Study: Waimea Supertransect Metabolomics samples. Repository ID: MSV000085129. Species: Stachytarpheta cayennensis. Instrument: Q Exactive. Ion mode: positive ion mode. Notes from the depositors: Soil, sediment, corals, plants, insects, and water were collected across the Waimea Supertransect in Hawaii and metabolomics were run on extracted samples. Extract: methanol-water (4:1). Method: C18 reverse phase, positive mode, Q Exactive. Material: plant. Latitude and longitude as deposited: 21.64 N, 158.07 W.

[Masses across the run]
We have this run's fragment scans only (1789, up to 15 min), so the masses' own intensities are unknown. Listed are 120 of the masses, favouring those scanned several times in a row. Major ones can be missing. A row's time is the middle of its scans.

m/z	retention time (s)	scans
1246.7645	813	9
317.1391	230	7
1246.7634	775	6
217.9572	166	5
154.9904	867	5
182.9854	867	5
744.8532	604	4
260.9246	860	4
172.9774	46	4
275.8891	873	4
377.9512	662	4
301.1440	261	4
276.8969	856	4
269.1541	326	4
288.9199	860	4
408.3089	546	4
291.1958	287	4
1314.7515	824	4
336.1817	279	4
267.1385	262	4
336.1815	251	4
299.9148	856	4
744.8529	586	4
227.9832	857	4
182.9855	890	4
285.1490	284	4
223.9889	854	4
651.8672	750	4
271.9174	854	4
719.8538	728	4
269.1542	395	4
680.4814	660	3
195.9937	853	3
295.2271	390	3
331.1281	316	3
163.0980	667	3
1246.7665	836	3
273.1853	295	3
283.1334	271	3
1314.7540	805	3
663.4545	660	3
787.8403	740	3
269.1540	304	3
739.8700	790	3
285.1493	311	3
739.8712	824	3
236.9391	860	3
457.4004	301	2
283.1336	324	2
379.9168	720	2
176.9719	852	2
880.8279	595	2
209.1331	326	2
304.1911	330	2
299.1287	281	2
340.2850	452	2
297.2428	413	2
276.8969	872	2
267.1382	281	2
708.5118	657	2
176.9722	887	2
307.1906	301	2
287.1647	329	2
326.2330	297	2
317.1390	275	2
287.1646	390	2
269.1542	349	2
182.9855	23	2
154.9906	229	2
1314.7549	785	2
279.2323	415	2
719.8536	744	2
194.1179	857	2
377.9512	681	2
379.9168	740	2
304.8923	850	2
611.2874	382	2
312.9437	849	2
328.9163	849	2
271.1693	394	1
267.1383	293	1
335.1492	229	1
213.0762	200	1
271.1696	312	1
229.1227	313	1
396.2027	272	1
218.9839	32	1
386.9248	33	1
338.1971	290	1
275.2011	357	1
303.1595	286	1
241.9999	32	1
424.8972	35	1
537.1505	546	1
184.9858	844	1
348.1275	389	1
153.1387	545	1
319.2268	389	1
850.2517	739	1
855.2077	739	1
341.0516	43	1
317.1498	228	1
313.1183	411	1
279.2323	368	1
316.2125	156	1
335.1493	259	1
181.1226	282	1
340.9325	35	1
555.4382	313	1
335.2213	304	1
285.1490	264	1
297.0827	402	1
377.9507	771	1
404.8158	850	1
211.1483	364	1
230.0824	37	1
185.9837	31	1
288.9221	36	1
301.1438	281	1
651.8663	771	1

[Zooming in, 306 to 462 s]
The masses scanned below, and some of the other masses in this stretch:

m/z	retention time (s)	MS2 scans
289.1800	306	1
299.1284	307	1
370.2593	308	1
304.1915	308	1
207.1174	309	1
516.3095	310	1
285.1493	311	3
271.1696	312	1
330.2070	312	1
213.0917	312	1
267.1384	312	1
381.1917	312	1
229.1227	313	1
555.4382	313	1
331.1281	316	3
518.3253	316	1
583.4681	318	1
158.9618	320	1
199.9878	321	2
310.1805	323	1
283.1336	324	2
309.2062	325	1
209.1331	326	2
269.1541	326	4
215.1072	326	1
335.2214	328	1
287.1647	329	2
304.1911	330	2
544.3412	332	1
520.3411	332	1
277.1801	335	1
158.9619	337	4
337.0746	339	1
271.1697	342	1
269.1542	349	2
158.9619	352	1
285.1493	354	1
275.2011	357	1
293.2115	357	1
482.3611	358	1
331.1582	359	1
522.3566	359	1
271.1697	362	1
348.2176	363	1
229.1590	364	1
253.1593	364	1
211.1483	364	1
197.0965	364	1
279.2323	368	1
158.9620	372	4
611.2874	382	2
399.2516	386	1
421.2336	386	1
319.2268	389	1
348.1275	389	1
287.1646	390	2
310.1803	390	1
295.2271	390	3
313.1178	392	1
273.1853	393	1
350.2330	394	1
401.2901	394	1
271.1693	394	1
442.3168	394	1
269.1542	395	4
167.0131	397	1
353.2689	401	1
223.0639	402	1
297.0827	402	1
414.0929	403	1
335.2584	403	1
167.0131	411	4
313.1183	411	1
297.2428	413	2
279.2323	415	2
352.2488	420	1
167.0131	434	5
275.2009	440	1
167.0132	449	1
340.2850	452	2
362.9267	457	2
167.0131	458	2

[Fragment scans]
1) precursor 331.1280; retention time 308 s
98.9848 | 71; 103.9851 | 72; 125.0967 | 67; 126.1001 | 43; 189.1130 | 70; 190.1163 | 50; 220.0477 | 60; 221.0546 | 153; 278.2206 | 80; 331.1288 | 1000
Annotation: Formula: undetermined. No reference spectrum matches.

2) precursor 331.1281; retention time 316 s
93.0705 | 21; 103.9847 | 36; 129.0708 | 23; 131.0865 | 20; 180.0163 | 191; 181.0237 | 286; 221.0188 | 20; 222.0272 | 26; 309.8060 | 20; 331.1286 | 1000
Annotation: Formula: undetermined. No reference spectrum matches.

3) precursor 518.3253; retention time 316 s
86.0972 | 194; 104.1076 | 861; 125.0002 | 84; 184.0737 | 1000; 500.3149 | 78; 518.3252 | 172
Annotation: Fragments are those of a lysophosphatidylcholine. Mass fits LPC 18:3, C26H48NO7P, as [M+H]+.
Annotated peaks:
- 86.0972 C5H12N+
- 104.1076 C5H14NO+
- 125.0002 C2H6O4P+
- 184.0737 C5H15NO4P+
- 500.3149 C26H47NO6P+ loss of H2O
- 518.3252 precursor

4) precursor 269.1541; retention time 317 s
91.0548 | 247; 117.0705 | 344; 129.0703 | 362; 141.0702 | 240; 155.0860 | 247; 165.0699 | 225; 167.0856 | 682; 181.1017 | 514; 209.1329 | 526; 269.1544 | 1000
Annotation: Composition C18H21O2+; not identified further.
Annotated peaks:
- 91.0548 C7H7+
- 117.0705 C9H9+
- 129.0703 C10H9+
- 141.0702 C11H9+
- 155.0860 C12H11+
- 165.0699 C13H9+
- 167.0856 C13H11+
- 181.1017 C14H13+ loss of C4H8O2
- 209.1329 C16H17+ loss of C2H4O2
- 269.1544 precursor

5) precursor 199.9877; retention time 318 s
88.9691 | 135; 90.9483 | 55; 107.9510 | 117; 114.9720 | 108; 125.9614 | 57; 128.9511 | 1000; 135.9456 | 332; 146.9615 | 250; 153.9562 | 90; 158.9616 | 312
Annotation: Likely inorganic or metal-containing ion.

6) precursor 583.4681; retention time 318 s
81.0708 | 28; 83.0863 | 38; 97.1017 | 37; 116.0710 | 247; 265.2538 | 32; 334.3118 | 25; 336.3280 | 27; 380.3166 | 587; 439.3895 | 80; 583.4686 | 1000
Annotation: Tentative formulas, best first: C33H63N2O6+ 0.47. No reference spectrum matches.

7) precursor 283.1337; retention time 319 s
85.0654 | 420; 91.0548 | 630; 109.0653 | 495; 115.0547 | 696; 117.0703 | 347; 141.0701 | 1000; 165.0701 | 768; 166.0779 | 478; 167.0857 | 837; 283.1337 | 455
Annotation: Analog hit: trenbolone acetate | CC(=O)OC1CCC2C3CCC4=CC(=O)CCC4=C3C=CC12C | [M+H]+ | delta -30.0470 | -C2H6. Formula C18H18O3, [M+H]+. The link is tentative.
Annotated peaks:
- 91.0548 C7H7+
- 115.0547 C9H7+
- 117.0703 C9H9+
- 141.0701 C11H9+
- 165.0701 C13H9+
- 166.0779 C13H10+•
- 167.0857 C13H11+
- 283.1337 precursor

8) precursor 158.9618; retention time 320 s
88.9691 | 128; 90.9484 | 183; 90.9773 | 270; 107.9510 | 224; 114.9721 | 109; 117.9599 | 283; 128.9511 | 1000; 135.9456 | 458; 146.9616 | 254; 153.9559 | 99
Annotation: Likely salt cluster ion.

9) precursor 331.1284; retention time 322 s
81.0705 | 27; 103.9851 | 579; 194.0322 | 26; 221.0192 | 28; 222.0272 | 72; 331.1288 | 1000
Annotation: Tentative formulas, best first: C17H19N2O5+ 0.32. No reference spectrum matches.

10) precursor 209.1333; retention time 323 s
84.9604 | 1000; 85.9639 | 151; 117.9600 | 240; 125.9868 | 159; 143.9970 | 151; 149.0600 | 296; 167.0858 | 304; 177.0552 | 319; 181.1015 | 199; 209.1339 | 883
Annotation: Reads as calcium adduct ion (CaC10H21N2+).

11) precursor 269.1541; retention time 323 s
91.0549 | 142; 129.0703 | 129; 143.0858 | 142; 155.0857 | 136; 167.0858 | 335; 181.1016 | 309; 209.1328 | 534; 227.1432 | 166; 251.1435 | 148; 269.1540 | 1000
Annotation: Composition C18H21O2+; not identified further.
Annotated peaks:
- 91.0549 C7H7+
- 129.0703 C10H9+
- 143.0858 C11H11+
- 155.0857 C12H11+
- 167.0858 C13H11+
- 181.1016 C14H13+ loss of C4H8O2
- 209.1328 C16H17+ loss of C2H4O2
- 227.1432 C16H19O+ loss of C2H2O
- 251.1435 C18H19O+ loss of H2O
- 269.1540 precursor

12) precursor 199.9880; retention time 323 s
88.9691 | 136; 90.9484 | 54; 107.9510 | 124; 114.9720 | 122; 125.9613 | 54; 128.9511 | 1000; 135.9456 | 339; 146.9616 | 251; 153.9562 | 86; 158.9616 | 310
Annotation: Likely inorganic or metal-containing ion.

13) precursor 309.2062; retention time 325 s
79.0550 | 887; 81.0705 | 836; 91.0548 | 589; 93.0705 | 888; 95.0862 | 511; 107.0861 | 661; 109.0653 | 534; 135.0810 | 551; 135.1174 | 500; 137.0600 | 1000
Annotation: Composition C18H29O4+; not identified further.
Structure candidates for C18H28O4 [M+H]+, most likely first:
- 0.06 CCC=CCC1=C(CCCCCCCC(=O)O)CC(O)C1=O
- 0.04 4-(1-hydroxy-7-methyloctoxy)non-4-en-6,8-diyne-1,2-diol, C#CC#CC=C(CC(O)CO)OC(O)CCCCCC(C)C
- 0.90 other
Annotated peaks:
- 79.0550 C6H7+
- 81.0705 C6H9+
- 91.0548 C7H7+
- 93.0705 C7H9+
- 95.0862 C7H11+
- 107.0861 C8H11+
- 109.0653 C7H9O+
- 135.0810 C9H11O+
- 135.1174 C10H15+
- 137.0600 C8H9O2+

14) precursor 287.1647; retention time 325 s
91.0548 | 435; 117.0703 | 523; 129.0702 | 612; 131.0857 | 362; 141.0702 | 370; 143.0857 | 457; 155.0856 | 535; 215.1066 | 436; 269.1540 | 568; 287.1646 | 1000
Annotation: Composition C18H23O3+; not identified further.
Annotated peaks:
- 91.0548 C7H7+
- 117.0703 C9H9+
- 129.0702 C10H9+
- 131.0857 C10H11+
- 141.0702 C11H9+
- 143.0857 C11H11+
- 155.0856 C12H11+
- 215.1066 C14H15O2+ loss of C4H8O
- 269.1540 C18H21O2+ loss of H2O
- 287.1646 precursor

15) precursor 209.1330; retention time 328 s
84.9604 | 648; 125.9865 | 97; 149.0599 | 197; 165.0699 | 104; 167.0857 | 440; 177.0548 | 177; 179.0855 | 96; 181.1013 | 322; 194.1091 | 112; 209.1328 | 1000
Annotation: Tentative composition C16H17+.

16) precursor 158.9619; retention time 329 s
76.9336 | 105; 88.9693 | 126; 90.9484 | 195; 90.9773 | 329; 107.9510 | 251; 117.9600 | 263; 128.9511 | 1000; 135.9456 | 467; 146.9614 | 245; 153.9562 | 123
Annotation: Likely salt cluster ion.

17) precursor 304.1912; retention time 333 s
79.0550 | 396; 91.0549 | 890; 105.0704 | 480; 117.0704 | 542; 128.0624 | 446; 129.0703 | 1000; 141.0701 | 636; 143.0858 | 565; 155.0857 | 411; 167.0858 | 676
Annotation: Ion C18H26NO3+, likely [M+NH4]+ of C18H22O3; structure open.
Annotated peaks:
- 79.0550 C6H7+
- 91.0549 C7H7+
- 105.0704 C8H9+
- 117.0704 C9H9+
- 128.0624 C10H8+•
- 129.0703 C10H9+
- 141.0701 C11H9+
- 143.0858 C11H11+
- 155.0857 C12H11+
- 167.0858 C13H11+

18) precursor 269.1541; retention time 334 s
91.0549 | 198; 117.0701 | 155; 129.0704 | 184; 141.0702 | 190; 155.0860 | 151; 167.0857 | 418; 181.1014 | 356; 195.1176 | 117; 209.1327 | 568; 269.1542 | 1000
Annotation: Elutes with scan 17, and together they fit one molecule, C18H22O3, as [M+NH4]+ there and [M+H-H2O]+ here. That would make the ion C18H21O2+.
Annotated peaks:
- 91.0549 C7H7+
- 117.0701 C9H9+
- 129.0704 C10H9+
- 141.0702 C11H9+
- 155.0860 C12H11+
- 167.0857 C13H11+
- 181.1014 C14H13+ loss of C4H8O2
- 195.1176 C15H15+ loss of C3H6O2
- 209.1327 C16H17+ loss of C2H4O2
- 269.1542 precursor

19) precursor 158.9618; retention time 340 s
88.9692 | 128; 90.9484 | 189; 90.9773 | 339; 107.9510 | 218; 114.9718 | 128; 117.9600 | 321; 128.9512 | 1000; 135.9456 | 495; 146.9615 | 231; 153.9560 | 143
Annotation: Likely salt cluster ion.

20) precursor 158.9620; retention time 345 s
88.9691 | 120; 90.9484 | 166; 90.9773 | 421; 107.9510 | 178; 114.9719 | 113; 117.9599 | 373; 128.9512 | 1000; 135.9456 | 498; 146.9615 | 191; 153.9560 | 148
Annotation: Likely salt cluster ion.

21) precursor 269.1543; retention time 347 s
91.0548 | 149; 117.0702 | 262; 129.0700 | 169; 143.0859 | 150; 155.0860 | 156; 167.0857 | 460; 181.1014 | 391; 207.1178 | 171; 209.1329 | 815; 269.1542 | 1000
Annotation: Composition C18H21O2+; not identified further.
Annotated peaks:
- 91.0548 C7H7+
- 117.0702 C9H9+
- 129.0700 C10H9+
- 143.0859 C11H11+
- 155.0860 C12H11+
- 167.0857 C13H11+
- 181.1014 C14H13+ loss of C4H8O2
- 207.1178 C16H15+ loss of C2H6O2
- 209.1329 C16H17+ loss of C2H4O2
- 269.1542 precursor

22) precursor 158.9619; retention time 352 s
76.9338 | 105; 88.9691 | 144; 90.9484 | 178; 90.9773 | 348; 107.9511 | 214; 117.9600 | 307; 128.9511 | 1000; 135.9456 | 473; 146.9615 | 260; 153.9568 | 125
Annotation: Likely salt cluster ion.

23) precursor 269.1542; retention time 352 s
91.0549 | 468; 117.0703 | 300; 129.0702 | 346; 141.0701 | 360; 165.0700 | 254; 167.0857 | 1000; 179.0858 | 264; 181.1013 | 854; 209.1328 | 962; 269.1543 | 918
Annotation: Composition C18H21O2+; not identified further.
Annotated peaks:
- 91.0549 C7H7+
- 117.0703 C9H9+
- 129.0702 C10H9+
- 141.0701 C11H9+
- 165.0700 C13H9+
- 167.0857 C13H11+
- 179.0858 C14H11+ loss of C4H10O2
- 181.1013 C14H13+ loss of C4H8O2
- 209.1328 C16H17+ loss of C2H4O2
- 269.1543 precursor

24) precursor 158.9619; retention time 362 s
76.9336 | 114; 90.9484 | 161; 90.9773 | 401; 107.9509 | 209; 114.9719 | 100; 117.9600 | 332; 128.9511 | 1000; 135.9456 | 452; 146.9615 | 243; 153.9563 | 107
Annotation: Likely salt cluster ion.

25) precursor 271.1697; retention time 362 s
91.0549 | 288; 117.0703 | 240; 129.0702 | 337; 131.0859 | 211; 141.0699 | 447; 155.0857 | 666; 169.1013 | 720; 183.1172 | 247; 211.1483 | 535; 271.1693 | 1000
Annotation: Composition C18H23O2+; not identified further.
Annotated peaks:
- 91.0549 C7H7+
- 117.0703 C9H9+
- 129.0702 C10H9+
- 131.0859 C10H11+
- 141.0699 C11H9+
- 155.0857 C12H11+
- 169.1013 C13H13+
- 183.1172 C14H15+ loss of C4H8O2
- 211.1483 C16H19+ loss of C2H4O2
- 271.1693 precursor

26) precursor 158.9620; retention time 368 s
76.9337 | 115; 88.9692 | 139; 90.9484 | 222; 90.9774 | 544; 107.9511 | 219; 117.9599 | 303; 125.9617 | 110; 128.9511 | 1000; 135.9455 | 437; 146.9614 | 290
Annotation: Likely salt cluster ion.

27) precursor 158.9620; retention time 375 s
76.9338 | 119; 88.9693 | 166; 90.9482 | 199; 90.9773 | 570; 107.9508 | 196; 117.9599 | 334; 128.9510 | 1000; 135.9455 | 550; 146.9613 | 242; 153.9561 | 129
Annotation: Likely salt cluster ion.

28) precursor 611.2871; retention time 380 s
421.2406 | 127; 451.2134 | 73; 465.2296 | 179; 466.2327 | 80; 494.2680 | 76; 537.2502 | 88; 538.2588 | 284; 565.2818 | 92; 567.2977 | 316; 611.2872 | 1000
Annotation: Ion C35H39N4O6+, likely [M+H]+ of C35H38N4O6; structure open. Class: Tetrapyrroles and derivatives.
Structure candidates for C35H38N4O6 [M+H]+, most likely first:
- 0.06 CCC1=C(C)C2=NC1=CC1=NC(=C(CC(=O)OC)C3=NC(=CC4=NC(=C2)C(CC)=C4C)C(C)C3CCC(=O)O)C(C(=O)O)=C1C (in silico)
- 0.06 CCC1c2cc3[nH]c4c(c3C)C(=O)C(C(=O)O)c4c3nc(cc4[nH]c(cc(n2)C1C)c(C(C)=O)c4C)C(C)C3CCC(=O)OC
- 0.88 other
Annotated peaks:
- 537.2502 C32H33N4O4+ loss of C3H6O2
- 538.2588 C34H36NO5+ loss of CH3N3O
- 565.2818 C34H37N4O4+ loss of CH2O2
- 567.2977 C34H39N4O4+ loss of CO2
- 611.2872 precursor

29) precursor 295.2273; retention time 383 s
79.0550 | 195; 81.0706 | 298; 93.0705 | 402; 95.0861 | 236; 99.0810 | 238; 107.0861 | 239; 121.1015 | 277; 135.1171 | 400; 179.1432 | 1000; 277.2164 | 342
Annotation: Ion C18H31O3+, likely [M+H]+ of C18H30O3; structure open.
Annotated peaks:
- 79.0550 C6H7+
- 81.0706 C6H9+
- 93.0705 C7H9+
- 95.0861 C7H11+
- 99.0810 C6H11O+
- 107.0861 C8H11+
- 121.1015 C9H13+
- 135.1171 C10H15+
- 179.1432 C12H19O+
- 277.2164 C18H29O2+ loss of H2O

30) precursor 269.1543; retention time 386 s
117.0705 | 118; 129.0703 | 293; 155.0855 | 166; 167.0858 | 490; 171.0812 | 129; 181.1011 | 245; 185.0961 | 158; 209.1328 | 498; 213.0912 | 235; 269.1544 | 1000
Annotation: Composition C18H21O2+; not identified further.
Annotated peaks:
- 117.0705 C9H9+
- 129.0703 C10H9+
- 155.0855 C12H11+
- 167.0858 C13H11+
- 171.0812 C12H11O+ loss of C6H10O
- 181.1011 C14H13+ loss of C4H8O2
- 185.0961 C13H13O+ loss of C5H8O
- 209.1328 C16H17+ loss of C2H4O2
- 213.0912 C14H13O2+ loss of C4H8
- 269.1544 precursor

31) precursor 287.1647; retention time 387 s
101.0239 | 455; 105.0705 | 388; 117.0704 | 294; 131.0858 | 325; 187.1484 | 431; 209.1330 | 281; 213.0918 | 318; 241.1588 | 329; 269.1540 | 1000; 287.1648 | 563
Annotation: Composition C18H23O3+; not identified further.
Annotated peaks:
- 101.0239 C4H5O3+
- 105.0705 C8H9+
- 117.0704 C9H9+
- 131.0858 C10H11+
- 187.1484 C14H19+
- 209.1330 C16H17+ loss of C2H6O3
- 213.0918 C14H13O2+ loss of C4H10O
- 241.1588 C17H21O+ loss of CH2O2
- 269.1540 C18H21O2+ loss of H2O
- 287.1648 precursor

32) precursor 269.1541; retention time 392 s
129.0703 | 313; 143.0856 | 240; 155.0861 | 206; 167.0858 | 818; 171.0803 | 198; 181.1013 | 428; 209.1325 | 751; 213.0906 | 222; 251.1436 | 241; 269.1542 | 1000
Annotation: Composition C18H21O2+; not identified further.
Annotated peaks:
- 129.0703 C10H9+
- 143.0856 C11H11+
- 155.0861 C12H11+
- 167.0858 C13H11+
- 171.0803 C12H11O+ loss of C6H10O
- 181.1013 C14H13+ loss of C4H8O2
- 209.1325 C16H17+ loss of C2H4O2
- 251.1436 C18H19O+ loss of H2O
- 269.1542 precursor

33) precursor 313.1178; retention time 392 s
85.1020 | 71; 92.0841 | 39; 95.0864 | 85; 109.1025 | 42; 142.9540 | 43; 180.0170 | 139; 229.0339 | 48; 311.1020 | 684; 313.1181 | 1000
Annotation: Formula: undetermined. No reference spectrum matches.

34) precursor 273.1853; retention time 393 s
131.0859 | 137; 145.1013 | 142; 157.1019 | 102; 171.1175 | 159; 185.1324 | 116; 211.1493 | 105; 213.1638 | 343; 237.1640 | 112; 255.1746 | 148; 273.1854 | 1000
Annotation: Composition C18H25O2+; not identified further.
Annotated peaks:
- 131.0859 C10H11+
- 145.1013 C11H13+
- 157.1019 C12H13+
- 171.1175 C13H15+
- 185.1324 C14H17+ loss of C4H8O2
- 211.1493 C16H19+ loss of C2H6O2
- 213.1638 C16H21+ loss of C2H4O2
- 237.1640 C18H21+ loss of 2 H2O
- 255.1746 C18H23O+ loss of H2O
- 273.1854 precursor

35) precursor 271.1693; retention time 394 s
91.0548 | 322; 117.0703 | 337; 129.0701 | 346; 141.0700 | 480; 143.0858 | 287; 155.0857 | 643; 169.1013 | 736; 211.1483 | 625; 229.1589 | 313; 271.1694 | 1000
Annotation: Composition C18H23O2+; not identified further.
Annotated peaks:
- 91.0548 C7H7+
- 117.0703 C9H9+
- 129.0701 C10H9+
- 141.0700 C11H9+
- 143.0858 C11H11+
- 155.0857 C12H11+
- 169.1013 C13H13+
- 211.1483 C16H19+ loss of C2H4O2
- 229.1589 C16H21O+ loss of C2H2O
- 271.1694 precursor

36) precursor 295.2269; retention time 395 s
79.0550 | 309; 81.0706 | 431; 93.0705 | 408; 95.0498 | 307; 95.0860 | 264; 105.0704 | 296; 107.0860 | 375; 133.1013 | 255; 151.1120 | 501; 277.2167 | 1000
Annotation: Tentatively the lipid FA 18:3;O (C18H30O3, [M+H]+).
Annotated peaks:
- 79.0550 C6H7+
- 81.0706 C6H9+
- 93.0705 C7H9+
- 95.0498 C6H7O+
- 95.0860 C7H11+
- 105.0704 C8H9+
- 107.0860 C8H11+
- 133.1013 C10H13+
- 151.1120 C10H15O+
- 277.2167 C18H29O2+ loss of H2O

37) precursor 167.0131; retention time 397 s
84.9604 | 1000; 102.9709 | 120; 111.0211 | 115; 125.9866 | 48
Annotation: Likely inorganic or metal-containing ion.

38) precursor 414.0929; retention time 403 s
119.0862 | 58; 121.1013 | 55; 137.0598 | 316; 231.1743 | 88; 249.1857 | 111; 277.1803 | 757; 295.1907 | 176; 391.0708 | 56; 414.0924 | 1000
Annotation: Formula: undetermined. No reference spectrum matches.

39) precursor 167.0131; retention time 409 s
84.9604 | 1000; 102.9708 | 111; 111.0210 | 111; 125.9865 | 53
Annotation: Likely inorganic or metal-containing ion.

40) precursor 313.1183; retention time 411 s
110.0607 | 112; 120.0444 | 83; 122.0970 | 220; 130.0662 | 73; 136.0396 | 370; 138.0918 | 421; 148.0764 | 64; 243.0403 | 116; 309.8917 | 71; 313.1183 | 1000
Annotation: Tentative formulas, best first: C17H17N2O4+ 0.82. The first would be C17H16N2O4 as [M+H]+. If C17H17N2O4+: fragment formulas: 243.0403 C12H7N2O4+, 148.0764 C9H10NO+, 138.0918 C8H12NO+, 136.0396 C7H6NO2+, 130.0662 C9H8N+, 122.0970 C8H12N+, 120.0444 C7H6NO+, 110.0607 C6H8NO+. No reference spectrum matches.

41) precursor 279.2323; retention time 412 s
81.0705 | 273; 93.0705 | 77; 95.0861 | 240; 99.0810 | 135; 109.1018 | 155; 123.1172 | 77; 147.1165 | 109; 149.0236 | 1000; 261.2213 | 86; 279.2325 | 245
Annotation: Composition C18H31O2+; not identified further.

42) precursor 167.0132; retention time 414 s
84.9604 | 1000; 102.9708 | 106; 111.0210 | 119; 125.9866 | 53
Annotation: Likely inorganic or metal-containing ion.

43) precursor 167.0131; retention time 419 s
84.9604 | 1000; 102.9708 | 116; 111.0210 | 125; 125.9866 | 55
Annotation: Likely inorganic or metal-containing ion.

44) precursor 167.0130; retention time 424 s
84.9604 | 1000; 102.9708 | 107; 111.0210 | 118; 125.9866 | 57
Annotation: Likely inorganic or metal-containing ion.

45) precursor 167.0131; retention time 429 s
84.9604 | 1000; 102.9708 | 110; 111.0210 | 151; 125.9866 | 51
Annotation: Likely inorganic or metal-containing ion.

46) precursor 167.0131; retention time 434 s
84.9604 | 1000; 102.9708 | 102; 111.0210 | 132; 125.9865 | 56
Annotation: Likely inorganic or metal-containing ion.

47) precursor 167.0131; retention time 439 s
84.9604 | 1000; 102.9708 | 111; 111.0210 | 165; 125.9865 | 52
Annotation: Likely inorganic or metal-containing ion.

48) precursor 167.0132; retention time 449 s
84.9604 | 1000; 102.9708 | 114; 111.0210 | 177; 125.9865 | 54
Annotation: Likely inorganic or metal-containing ion.

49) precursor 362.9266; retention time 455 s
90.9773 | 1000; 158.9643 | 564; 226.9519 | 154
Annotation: Likely salt cluster ion.

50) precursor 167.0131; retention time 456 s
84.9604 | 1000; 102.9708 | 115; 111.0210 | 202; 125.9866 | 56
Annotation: Likely inorganic or metal-containing ion.

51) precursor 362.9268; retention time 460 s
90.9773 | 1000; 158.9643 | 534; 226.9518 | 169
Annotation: Likely salt cluster ion.

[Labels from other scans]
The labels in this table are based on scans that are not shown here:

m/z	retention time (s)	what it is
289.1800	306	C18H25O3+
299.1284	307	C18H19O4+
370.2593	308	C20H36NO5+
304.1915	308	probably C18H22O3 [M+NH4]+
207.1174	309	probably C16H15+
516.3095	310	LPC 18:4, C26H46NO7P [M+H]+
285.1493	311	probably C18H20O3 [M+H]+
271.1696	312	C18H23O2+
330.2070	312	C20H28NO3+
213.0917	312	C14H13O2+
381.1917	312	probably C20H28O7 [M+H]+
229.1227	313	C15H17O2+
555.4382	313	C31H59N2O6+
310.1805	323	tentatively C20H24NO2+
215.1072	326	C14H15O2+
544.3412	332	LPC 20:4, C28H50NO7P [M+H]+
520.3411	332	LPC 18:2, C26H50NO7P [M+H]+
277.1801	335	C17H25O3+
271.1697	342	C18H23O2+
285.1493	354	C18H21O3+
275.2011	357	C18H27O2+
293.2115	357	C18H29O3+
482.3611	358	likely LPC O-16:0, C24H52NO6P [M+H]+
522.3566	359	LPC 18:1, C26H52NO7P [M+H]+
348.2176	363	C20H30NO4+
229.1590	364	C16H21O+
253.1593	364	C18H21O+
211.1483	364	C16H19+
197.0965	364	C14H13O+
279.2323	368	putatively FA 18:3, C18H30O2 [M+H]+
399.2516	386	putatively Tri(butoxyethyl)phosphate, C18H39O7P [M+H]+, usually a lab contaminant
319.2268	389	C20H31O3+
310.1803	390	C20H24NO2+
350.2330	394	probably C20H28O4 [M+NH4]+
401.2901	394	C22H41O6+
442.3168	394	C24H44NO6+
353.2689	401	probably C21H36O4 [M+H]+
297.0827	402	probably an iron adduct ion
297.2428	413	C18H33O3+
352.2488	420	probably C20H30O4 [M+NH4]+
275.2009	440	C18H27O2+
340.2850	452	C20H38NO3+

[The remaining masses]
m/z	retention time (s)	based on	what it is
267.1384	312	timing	probably [M+H-H2O]+ of the molecule that gives 285.1493 (C18H20O3)
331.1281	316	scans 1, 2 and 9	no label
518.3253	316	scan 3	LPC 18:3, C26H48NO7P [M+H]+
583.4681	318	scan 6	no label
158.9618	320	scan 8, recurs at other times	probably a salt cluster ion (perhaps background, or a peak's tail)
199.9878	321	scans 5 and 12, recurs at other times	probably an inorganic or metal-containing ion (perhaps background, or a peak's tail)
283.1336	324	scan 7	probably C18H18O3 [M+H]+
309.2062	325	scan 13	C18H29O4+
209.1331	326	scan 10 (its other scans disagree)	probably a calcium adduct ion
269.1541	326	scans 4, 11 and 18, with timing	probably [M+H-H2O]+ of the molecule that gives 304.1911 (C18H22O3)
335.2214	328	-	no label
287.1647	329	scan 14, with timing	probably [M+H]+ of the molecule that gives 304.1911 (C18H22O3)
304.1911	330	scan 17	probably C18H22O3 [M+NH4]+
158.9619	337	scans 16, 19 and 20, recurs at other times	probably a salt cluster ion (perhaps background, or a peak's tail)
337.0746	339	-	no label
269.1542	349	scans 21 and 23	C18H21O2+
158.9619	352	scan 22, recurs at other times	probably a salt cluster ion (perhaps background, or a peak's tail)
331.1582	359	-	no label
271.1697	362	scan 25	C18H23O2+
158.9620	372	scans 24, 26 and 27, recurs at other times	probably a salt cluster ion (perhaps background, or a peak's tail)
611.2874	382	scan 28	probably C35H38N4O6 [M+H]+
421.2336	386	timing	probably [M+Na]+ of the molecule that gives 399.2516 (putatively Tri(butoxyethyl)phosphate), usually a lab contaminant
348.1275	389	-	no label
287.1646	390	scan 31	C18H23O3+
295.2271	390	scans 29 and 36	tentatively FA 18:3;O, C18H30O3 [M+H]+
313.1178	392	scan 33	no label
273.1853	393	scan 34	C18H25O2+
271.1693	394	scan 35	C18H23O2+
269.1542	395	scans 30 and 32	C18H21O2+
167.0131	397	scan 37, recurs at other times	probably an inorganic or metal-containing ion (perhaps background, or a peak's tail)
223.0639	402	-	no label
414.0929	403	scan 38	no label
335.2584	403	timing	probably [M+H-H2O]+ of the molecule that gives 353.2689 (C21H36O4)
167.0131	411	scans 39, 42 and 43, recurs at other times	probably an inorganic or metal-containing ion (perhaps background, or a peak's tail)
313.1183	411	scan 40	no label
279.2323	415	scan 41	probably C18H31O2+
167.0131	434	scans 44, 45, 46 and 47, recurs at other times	probably an inorganic or metal-containing ion (perhaps background, or a peak's tail)
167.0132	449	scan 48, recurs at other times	probably an inorganic or metal-containing ion (perhaps background, or a peak's tail)
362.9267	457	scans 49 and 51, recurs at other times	probably a salt cluster ion (perhaps background, or a peak's tail)
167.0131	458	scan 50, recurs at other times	probably an inorganic or metal-containing ion (perhaps background, or a peak's tail)

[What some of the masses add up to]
- At 311 s, 2 masses probably come from one molecule, C18H20O3: 285.1493 [M+H]+ and 267.1384 [M+H-H2O]+.
- At 330 s, 3 masses probably come from one molecule, C18H22O3: 304.1911 [M+NH4]+, 287.1647 [M+H]+ and 269.1541 [M+H-H2O]+.
- At 386 s, 2 masses probably come from one molecule, putatively Tri(butoxyethyl)phosphate (C18H39O7P), usually a lab contaminant: 399.2516 [M+H]+ and 421.2336 [M+Na]+.
- At 401 s, 2 masses probably come from one molecule, C21H36O4: 353.2689 [M+H]+ and 335.2584 [M+H-H2O]+.